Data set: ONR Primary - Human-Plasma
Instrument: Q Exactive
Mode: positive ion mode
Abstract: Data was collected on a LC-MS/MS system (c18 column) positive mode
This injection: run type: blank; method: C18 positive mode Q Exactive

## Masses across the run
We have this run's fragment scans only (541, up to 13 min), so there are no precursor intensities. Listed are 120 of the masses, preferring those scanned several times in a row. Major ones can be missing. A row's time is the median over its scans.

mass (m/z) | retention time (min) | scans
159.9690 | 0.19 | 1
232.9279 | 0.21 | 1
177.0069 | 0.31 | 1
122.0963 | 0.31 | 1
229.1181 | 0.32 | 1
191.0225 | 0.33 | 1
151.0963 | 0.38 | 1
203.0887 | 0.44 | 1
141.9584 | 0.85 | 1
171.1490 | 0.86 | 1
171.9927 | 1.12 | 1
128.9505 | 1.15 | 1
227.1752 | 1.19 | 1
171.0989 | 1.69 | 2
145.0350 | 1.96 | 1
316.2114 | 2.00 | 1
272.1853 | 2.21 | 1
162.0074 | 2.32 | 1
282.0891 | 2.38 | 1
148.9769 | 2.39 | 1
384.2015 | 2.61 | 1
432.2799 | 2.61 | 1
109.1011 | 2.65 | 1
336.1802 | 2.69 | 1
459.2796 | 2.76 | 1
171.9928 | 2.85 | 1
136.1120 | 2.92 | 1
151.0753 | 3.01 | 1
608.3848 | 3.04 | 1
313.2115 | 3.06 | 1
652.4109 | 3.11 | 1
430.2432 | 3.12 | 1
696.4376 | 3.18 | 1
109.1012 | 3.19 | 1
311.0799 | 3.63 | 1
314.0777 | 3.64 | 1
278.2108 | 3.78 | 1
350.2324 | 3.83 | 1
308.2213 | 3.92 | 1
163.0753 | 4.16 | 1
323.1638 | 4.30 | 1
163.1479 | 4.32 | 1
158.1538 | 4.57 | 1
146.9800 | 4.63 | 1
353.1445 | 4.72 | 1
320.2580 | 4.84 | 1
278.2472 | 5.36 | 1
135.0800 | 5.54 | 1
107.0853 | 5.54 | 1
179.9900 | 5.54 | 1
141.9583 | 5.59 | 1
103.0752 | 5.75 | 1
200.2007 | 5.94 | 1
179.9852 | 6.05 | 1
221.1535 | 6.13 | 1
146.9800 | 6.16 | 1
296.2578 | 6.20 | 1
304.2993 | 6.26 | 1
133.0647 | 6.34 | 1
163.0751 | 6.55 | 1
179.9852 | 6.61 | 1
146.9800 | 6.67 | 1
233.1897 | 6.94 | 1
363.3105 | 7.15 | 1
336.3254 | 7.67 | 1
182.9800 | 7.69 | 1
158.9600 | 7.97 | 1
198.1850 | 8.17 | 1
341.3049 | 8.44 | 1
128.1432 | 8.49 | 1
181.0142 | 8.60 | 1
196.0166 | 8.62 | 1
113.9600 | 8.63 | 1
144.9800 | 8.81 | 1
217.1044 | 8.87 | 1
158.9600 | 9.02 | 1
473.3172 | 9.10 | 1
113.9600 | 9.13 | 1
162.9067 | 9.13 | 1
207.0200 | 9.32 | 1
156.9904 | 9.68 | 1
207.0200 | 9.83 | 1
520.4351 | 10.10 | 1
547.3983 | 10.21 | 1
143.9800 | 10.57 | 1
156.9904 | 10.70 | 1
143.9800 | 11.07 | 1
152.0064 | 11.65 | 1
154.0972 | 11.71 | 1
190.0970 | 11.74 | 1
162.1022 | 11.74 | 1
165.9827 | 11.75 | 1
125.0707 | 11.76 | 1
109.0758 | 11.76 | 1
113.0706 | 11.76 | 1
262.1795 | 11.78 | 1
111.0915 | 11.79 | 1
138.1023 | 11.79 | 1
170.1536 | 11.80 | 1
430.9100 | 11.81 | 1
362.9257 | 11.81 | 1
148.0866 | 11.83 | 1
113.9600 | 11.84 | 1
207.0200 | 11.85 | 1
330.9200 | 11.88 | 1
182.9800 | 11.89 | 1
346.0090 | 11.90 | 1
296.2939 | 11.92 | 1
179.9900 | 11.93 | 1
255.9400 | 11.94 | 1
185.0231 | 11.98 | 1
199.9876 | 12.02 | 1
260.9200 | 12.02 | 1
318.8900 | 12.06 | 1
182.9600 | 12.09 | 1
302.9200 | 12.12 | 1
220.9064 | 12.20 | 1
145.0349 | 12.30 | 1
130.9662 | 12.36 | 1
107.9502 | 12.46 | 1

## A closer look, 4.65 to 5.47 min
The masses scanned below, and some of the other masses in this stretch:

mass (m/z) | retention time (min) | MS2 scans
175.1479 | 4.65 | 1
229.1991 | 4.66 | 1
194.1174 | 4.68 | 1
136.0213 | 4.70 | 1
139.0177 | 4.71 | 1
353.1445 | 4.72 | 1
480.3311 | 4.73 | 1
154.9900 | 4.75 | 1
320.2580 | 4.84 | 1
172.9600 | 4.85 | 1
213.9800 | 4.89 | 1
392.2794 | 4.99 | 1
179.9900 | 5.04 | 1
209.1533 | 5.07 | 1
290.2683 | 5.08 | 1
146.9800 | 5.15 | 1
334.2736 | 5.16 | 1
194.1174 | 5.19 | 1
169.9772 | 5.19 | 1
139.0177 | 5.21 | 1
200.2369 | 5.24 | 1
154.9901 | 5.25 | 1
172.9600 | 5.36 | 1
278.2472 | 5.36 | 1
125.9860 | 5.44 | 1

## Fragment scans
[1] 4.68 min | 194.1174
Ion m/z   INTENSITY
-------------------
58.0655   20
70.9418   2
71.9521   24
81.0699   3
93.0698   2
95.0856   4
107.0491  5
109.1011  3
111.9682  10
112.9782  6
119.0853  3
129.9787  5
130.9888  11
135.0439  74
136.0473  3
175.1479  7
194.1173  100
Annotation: Likely formula C11H16NO2 ([M]+, ion C11H16NO2+).
Chance of each structure for C11H16NO2 [M]+: (4-carboxyphenyl)methyl-trimethylazanium, C[N+](C)(C)Cc1ccc(C(=O)O)cc1 (0.48); (3-carboxyphenyl)methyl-trimethylazanium, C[N+](C)(C)Cc1cccc(C(=O)O)c1 (0.03); other (0.49)
Fragment ions: 58.0655 C3H8N+; 81.0699 C6H9+; 95.0856 C7H11+ loss of C4H5NO2; 107.0491 C7H7O+ loss of C4H9NO; 135.0439 C8H7O2+ loss of C3H9N; 194.1173 C11H16NO2+ (precursor)

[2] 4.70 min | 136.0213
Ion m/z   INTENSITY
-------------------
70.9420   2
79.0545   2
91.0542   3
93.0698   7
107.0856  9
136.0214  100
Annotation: Ion formula probably C7H6NS+.

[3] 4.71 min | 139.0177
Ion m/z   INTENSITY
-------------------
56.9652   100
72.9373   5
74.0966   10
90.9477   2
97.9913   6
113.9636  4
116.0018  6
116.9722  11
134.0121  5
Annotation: Reads as inorganic or metal-containing ion.

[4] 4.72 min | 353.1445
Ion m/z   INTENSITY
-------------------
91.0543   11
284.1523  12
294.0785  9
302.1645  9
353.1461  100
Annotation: The ion is C25H22P+. This scan alone may not settle the call.

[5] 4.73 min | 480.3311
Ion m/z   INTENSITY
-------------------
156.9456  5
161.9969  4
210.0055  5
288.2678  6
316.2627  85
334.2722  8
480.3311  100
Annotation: Ion formula probably C27H46NO6+. This scan alone may not settle the call.
Fragment ions: 288.2678 C20H34N+; 316.2627 C21H34NO+; 480.3311 C27H46NO6+ (precursor)

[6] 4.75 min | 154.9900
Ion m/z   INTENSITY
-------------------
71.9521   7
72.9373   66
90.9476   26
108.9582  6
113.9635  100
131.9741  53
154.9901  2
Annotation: Reads as inorganic or metal-containing ion.

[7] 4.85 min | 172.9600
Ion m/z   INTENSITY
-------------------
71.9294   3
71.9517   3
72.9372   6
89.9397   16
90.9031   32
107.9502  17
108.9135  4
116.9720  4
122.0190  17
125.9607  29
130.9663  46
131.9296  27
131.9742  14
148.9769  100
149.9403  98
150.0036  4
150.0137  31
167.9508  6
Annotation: Reads as inorganic or metal-containing ion.

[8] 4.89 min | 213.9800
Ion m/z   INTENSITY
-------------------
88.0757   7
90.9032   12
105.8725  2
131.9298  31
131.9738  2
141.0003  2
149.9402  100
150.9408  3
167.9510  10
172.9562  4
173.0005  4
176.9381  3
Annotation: Reads as inorganic or metal-containing ion.

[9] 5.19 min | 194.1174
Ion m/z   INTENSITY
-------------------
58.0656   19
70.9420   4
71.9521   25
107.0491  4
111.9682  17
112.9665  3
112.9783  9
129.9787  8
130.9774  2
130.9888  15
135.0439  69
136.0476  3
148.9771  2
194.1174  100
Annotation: Likely formula C11H16NO2 ([M]+, ion C11H16NO2+).
Chance of each structure for C11H16NO2 [M]+: (4-carboxyphenyl)methyl-trimethylazanium, C[N+](C)(C)Cc1ccc(C(=O)O)cc1 (0.48); (3-carboxyphenyl)methyl-trimethylazanium, C[N+](C)(C)Cc1cccc(C(=O)O)c1 (0.03); other (0.49)
Fragment ions: 58.0656 C3H8N+; 107.0491 C7H7O+ loss of C4H9NO; 135.0439 C8H7O2+ loss of C3H9N; 194.1174 C11H16NO2+ (precursor)

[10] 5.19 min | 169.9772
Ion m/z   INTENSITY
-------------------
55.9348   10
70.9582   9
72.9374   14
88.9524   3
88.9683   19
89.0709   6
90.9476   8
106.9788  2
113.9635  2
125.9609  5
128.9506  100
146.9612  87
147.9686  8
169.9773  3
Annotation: Reads as inorganic or metal-containing ion.

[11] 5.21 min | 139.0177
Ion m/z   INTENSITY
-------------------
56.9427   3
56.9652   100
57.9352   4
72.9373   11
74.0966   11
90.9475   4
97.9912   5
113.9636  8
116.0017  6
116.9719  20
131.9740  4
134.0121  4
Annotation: Reads as inorganic or metal-containing ion.

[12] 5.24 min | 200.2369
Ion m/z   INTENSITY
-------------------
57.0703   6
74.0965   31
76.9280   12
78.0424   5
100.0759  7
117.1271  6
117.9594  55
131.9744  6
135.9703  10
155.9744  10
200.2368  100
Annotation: The ion is C13H30N+.

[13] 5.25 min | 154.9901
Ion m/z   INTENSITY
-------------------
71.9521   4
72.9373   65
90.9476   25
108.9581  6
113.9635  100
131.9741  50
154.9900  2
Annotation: Reads as inorganic or metal-containing ion.

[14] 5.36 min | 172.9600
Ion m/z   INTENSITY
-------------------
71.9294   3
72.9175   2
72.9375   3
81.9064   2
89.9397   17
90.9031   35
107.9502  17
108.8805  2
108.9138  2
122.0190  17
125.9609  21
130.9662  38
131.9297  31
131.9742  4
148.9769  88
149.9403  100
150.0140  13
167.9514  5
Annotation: Reads as inorganic or metal-containing ion.

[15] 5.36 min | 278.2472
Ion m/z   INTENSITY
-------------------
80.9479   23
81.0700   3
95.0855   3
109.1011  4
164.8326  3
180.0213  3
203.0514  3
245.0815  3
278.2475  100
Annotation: Ion formula probably C18H32NO+.

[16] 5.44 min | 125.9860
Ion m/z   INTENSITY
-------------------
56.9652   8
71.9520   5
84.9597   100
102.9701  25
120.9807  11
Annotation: Reads as calcium adduct ion (CaC3H4NO2+).

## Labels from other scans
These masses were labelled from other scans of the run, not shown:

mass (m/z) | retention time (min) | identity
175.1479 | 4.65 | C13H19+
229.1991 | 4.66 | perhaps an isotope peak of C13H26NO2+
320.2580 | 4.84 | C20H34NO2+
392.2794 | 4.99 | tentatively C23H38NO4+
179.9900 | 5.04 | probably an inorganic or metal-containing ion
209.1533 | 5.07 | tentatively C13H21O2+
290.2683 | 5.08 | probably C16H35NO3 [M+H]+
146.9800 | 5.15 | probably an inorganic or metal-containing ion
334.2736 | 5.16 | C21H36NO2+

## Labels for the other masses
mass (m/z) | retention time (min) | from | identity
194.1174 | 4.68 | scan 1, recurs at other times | probably C11H16NO2 [M]+ (perhaps background, or a peak's tail)
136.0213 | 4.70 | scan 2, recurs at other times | tentatively C7H6NS+ (perhaps background, or a peak's tail)
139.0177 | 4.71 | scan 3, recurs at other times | probably an inorganic or metal-containing ion (perhaps background, or a peak's tail)
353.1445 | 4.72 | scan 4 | probably C25H22P+
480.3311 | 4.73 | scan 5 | tentatively C27H46NO6+
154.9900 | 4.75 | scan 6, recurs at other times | probably an inorganic or metal-containing ion (perhaps background, or a peak's tail)
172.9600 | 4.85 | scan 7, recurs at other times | probably an inorganic or metal-containing ion (perhaps background, or a peak's tail)
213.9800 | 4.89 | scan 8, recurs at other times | probably an inorganic or metal-containing ion (perhaps background, or a peak's tail)
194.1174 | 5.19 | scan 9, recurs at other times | probably C11H16NO2 [M]+ (perhaps background, or a peak's tail)
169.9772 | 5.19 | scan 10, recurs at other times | probably an inorganic or metal-containing ion (perhaps background, or a peak's tail)
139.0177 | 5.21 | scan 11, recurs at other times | probably an inorganic or metal-containing ion (perhaps background, or a peak's tail)
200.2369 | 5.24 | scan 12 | probably C13H30N+
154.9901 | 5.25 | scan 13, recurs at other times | probably an inorganic or metal-containing ion (perhaps background, or a peak's tail)
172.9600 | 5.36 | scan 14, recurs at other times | probably an inorganic or metal-containing ion (perhaps background, or a peak's tail)
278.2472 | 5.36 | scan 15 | tentatively C18H32NO+
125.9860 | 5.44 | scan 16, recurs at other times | probably a calcium adduct ion (perhaps background, or a peak's tail)